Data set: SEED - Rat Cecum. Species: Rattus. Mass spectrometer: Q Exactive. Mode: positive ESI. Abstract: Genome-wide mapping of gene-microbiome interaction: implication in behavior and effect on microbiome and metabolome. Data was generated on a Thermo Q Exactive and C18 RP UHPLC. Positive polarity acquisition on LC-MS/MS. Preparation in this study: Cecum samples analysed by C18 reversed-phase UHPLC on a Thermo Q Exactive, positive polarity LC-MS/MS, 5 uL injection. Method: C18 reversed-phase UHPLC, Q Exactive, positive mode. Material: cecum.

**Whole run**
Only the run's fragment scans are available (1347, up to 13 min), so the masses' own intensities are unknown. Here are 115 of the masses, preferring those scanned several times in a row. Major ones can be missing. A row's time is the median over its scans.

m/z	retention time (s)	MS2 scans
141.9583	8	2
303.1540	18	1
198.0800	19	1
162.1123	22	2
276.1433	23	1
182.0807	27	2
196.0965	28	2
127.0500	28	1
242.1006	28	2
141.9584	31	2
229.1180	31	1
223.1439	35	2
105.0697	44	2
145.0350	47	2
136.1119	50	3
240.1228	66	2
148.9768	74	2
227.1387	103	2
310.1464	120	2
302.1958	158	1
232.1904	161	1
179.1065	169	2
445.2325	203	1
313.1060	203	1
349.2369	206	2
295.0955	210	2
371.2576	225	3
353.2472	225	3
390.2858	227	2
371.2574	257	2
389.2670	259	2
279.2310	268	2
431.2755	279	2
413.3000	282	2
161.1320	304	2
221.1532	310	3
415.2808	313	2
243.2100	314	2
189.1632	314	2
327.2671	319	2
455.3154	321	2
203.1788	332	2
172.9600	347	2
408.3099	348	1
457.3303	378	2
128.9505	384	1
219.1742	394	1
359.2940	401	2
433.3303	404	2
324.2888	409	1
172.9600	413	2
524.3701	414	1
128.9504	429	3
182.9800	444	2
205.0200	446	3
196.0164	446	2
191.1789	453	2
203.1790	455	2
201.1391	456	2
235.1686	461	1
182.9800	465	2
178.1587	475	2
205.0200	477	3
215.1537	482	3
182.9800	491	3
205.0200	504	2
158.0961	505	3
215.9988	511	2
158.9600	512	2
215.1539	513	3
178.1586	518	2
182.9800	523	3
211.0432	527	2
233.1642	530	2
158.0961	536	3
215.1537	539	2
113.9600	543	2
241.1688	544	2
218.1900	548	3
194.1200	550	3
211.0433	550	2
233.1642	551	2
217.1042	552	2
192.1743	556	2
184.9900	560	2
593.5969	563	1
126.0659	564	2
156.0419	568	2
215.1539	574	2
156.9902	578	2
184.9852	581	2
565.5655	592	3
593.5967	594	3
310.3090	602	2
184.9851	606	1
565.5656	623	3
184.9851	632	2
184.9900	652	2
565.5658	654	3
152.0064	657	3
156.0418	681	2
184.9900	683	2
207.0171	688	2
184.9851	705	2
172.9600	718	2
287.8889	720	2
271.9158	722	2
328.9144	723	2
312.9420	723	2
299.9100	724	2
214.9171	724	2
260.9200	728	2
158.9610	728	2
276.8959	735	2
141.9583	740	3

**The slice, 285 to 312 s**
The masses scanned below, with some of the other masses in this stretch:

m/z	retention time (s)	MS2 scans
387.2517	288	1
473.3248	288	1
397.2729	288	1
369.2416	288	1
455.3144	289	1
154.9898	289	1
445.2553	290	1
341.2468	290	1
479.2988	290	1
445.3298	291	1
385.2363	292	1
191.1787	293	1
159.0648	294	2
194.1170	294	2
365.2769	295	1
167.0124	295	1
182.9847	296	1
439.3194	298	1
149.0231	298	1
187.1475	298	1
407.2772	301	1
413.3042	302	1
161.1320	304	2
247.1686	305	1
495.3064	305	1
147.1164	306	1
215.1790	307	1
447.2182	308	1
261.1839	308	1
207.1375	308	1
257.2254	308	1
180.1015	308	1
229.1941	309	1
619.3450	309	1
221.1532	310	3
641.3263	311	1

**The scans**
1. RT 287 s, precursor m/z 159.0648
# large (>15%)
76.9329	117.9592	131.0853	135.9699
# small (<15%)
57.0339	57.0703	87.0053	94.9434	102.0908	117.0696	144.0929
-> Reads as inorganic or metal-containing ion. A better scan would help confirm this.

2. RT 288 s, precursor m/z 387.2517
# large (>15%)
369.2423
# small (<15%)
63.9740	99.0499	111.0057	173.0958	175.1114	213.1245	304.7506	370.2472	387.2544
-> Fragment formulas: 369.2423 C24H33O3+, 175.1114 C12H15O+, 173.0958 C12H13O+. C24H35O4+; most likely C24H34O4 as [M+H]+. No structure assigned. Class: Steroids and steroid derivatives.
Possible structures for C24H34O4 [M+H]+ (probability): CC(C=CC(=O)O)C1CCC2C3C(=O)C=C4CC(O)CCC4(C)C3CCC12C (in silico): 0.14 | 12alpha-hydroxy-3-oxochola-4,6-dien-24-oate, CC(CCC(=O)O)C1CCC2C3C=CC4=CC(=O)CCC4(C)C3CC(O)C12C: 0.10 | something else: 0.76

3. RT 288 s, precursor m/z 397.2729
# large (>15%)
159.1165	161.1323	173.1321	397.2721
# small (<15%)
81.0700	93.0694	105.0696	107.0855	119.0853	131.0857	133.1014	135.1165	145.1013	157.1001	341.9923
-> Best ion formula, uncertain: C26H37O3+.

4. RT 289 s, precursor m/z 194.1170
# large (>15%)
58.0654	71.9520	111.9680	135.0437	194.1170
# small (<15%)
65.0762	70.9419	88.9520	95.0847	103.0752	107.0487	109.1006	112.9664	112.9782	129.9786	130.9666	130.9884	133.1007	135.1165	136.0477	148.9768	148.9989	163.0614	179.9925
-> Peaks explained: 135.0437 C8H7O2+, 58.0654 C3H8N+. C11H16NO2+; most likely C11H16NO2 as [M]+. No structure assigned.
Possible structures for C11H16NO2 [M]+ (probability): (4-carboxyphenyl)methyl-trimethylazanium, C[N+](C)(C)Cc1ccc(C(=O)O)cc1: 0.48 | (3-carboxyphenyl)methyl-trimethylazanium, C[N+](C)(C)Cc1cccc(C(=O)O)c1: 0.03 | something else: 0.49

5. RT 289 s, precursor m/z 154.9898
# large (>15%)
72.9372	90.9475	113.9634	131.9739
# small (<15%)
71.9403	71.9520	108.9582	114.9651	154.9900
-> Reads as inorganic or metal-containing ion.

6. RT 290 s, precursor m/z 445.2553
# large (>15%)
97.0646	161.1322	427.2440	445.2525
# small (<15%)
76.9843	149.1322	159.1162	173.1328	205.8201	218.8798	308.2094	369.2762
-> Assigned ions: 427.2440 C24H36NaO5+, 161.1322 C12H17+, 97.0646 C6H9O+. Best ion formula, uncertain: C24H38NaO6+.

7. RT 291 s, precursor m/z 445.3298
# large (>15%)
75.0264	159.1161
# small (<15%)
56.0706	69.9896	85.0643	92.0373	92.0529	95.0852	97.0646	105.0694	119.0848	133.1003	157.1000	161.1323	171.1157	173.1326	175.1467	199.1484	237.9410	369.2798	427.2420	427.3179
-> Composition C28H45O4+; not identified further. A better scan would help confirm this. Some main peaks are unassigned, so the spectrum may be mixed.

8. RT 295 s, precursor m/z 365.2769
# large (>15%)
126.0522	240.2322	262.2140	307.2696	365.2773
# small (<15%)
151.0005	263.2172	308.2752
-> Fragment formulas: 262.2140 C15H29NNaO+, 240.2322 C15H30NO+, 126.0522 C4H9NNaO2+. Composition C19H38N2NaO3+; not identified further. Class: Carboxylic acids and derivatives.

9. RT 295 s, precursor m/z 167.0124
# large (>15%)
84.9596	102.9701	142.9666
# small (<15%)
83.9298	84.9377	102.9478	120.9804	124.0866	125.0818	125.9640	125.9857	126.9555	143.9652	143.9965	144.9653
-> Reads as inorganic or metal-containing ion.

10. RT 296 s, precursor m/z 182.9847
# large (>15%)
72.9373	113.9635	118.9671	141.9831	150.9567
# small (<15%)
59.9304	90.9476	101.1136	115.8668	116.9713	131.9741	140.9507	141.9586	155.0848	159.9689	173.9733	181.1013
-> Reads as inorganic or metal-containing ion.

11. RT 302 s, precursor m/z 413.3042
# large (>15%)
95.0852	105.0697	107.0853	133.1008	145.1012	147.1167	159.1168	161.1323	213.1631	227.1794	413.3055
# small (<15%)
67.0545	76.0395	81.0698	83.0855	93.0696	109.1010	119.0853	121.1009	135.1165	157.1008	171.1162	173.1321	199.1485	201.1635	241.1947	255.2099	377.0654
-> Assigned product ions: 161.1323 C12H17+, 145.1012 C11H13+, 107.0853 C8H11+, 95.0852 C7H11+. Composition C27H41O3+; not identified further.

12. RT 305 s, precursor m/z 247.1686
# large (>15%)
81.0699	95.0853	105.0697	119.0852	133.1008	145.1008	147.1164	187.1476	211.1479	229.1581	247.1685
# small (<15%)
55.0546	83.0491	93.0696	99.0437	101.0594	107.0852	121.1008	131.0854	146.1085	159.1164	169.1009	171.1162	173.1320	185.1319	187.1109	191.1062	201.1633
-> Composition C16H23O2+; not identified further.

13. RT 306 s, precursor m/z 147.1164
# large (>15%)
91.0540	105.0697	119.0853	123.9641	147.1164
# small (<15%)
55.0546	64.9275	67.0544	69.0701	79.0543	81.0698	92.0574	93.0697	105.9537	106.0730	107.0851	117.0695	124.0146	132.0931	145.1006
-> Fragment formulas: 119.0853 C9H11+, 105.0697 C8H9+. Composition C11H15+; not identified further.

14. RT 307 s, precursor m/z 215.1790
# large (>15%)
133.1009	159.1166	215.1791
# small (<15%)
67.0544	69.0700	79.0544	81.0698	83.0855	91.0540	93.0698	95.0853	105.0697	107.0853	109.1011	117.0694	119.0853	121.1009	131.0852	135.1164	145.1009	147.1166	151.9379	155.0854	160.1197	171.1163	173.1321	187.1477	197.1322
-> Assigned product ions: 159.1166 C12H15+, 133.1009 C10H13+, 119.0853 C9H11+, 105.0697 C8H9+. Composition C16H23+; not identified further.

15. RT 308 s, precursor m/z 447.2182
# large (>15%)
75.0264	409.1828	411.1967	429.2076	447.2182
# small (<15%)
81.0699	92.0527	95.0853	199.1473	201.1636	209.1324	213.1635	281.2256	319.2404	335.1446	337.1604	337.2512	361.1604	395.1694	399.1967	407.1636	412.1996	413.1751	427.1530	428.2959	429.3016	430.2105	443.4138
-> Ranked ion formulas (unconfirmed): C25H35O5S+ 0.80. Assuming C25H35O5S+: assigned product ions: 429.2076 C25H33O4S+, 411.1967 C25H31O3S+. Mass differences fit H2O to 429.2076, 2 H2O to 411.1967.

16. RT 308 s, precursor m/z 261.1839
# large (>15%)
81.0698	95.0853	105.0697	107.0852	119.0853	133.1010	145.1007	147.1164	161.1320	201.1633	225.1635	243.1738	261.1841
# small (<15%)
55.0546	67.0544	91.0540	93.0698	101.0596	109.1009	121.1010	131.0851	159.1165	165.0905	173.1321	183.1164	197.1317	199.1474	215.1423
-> Fragment formulas: 201.1633 C15H21+, 147.1164 C11H15+, 133.1010 C10H13+, 119.0853 C9H11+, 105.0697 C8H9+, 95.0853 C7H11+. Composition C17H25O2+; not identified further.

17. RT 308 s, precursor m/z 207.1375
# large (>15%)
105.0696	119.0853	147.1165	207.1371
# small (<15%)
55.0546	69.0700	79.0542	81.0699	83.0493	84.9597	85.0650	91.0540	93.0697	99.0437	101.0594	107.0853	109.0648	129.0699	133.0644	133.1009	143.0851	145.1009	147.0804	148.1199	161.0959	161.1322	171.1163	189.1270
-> Fragments: 189.1270 C13H17O+, 161.1322 C12H17+, 147.1165 C11H15+, 145.1009 C11H13+, 119.0853 C9H11+, 105.0696 C8H9+. Composition C13H19O2+; not identified further.

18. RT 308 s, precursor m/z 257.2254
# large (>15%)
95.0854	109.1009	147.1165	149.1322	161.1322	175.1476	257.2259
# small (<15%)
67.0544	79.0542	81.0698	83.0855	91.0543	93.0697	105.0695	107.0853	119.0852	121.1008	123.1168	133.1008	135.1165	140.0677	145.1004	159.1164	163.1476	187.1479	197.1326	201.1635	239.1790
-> Peaks explained: 175.1476 C13H19+, 161.1322 C12H17+, 147.1165 C11H15+, 95.0854 C7H11+. Composition C19H29+; not identified further. Class: Steroids and steroid derivatives.
Possible structures (probability): Androstane-3,17-diol, CC12CCC3C(CCC4CC(O)CCC43C)C1CCC2O as [M+H-2H2O]+: 0.14 | CC12CCCC1C1CC=C3CC(O)CCC3(C)C1CC2 as [M+H-H2O]+: 0.09 | CC12CCCC=C1CCC1C2CCC2(C)C(O)CCC12 as [M+H-H2O]+: 0.09 | something else: 0.68

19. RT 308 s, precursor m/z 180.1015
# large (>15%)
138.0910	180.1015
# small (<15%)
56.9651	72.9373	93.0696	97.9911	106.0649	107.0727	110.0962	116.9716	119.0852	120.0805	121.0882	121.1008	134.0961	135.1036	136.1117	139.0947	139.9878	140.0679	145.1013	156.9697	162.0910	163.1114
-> Fragment formulas: 138.0910 C8H12NO+, 120.0805 C8H10N+. Composition C10H14NO2+; not identified further.

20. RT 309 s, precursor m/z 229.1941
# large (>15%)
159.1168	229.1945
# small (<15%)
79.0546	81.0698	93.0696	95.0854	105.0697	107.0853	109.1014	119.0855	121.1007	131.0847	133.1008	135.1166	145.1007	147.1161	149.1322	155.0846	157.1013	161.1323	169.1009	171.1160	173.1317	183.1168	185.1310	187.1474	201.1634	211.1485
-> Assigned ions: 173.1317 C13H17+, 159.1168 C12H15+, 147.1161 C11H15+. Composition C17H25+; not identified further.

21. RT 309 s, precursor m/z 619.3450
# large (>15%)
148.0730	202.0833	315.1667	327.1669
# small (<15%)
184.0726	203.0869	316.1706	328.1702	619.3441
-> Peaks explained: 202.0833 C10H13NNaO2+, 148.0730 C7H11NNaO+. [M+Na]+ of C33H48N4O6, probably Stercobilinogen, CCC1C(=O)NC(Cc2[nH]c(Cc3[nH]c(CC4NC(=O)C(C)C4CC)c(C)c3CCC(=O)O)c(CCC(=O)O)c2C)C1C.
Possible structures for C33H48N4O6 [M+Na]+ (probability): Stercobilinogen, CCC1C(=O)NC(Cc2[nH]c(Cc3[nH]c(CC4NC(=O)C(C)C4CC)c(C)c3CCC(=O)O)c(CCC(=O)O)c2C)C1C: 0.77 | something else: 0.23

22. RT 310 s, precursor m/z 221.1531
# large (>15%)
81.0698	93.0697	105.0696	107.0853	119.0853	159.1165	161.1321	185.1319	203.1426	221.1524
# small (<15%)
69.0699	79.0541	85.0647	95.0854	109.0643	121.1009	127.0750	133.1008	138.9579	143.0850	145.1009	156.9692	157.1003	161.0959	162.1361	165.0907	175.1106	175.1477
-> Fragment formulas: 203.1426 C14H19O+, 185.1319 C14H17+, 161.1321 C12H17+, 119.0853 C9H11+, 107.0853 C8H11+, 105.0696 C8H9+. Composition C14H21O2+; not identified further.

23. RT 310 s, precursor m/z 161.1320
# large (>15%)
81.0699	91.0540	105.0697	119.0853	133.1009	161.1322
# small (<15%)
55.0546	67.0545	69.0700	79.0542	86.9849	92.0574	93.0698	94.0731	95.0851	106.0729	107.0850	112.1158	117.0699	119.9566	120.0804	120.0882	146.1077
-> Fragment formulas: 133.1009 C10H13+, 119.0853 C9H11+, 105.0697 C8H9+. Composition C12H17+; not identified further.

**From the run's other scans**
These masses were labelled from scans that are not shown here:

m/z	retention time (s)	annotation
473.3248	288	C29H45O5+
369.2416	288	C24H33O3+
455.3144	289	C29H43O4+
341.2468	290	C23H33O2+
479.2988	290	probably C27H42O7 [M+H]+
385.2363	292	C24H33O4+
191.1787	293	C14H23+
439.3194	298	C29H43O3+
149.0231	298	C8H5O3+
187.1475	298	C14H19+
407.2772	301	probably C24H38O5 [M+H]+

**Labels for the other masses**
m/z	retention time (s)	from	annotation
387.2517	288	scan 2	probably C24H34O4 [M+H]+
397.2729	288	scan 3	tentatively C26H37O3+
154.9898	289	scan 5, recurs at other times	probably an inorganic or metal-containing ion (perhaps background, or a peak's tail)
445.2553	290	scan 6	tentatively C24H38NaO6+
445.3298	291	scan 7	probably C28H45O4+ (the spectrum may be mixed)
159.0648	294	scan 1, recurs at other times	probably an inorganic or metal-containing ion (perhaps background, or a peak's tail)
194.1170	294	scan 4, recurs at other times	probably C11H16NO2 [M]+ (perhaps background, or a peak's tail)
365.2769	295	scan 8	C19H38N2NaO3+
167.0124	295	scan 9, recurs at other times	probably an inorganic or metal-containing ion (perhaps background, or a peak's tail)
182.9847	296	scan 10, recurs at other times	probably an inorganic or metal-containing ion (perhaps background, or a peak's tail)
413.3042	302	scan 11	C27H41O3+
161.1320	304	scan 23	C12H17+
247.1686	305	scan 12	C16H23O2+
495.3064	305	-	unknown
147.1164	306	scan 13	C11H15+
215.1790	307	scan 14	C16H23+
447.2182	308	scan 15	unknown
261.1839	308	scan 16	C17H25O2+
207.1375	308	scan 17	C13H19O2+
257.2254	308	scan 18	C19H29+
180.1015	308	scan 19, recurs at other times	C10H14NO2+ (perhaps background, or a peak's tail)
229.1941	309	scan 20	C17H25+
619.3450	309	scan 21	likely Stercobilinogen, C33H48N4O6 [M+Na]+
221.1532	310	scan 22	C14H21O2+
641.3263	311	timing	probably [M+2Na-H]+ of the molecule that gives 619.3450 (likely Stercobilinogen)

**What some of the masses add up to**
- At 309 s, 2 masses probably come from one molecule, likely Stercobilinogen (C33H48N4O6): 619.3450 [M+Na]+ and 641.3263 [M+2Na-H]+.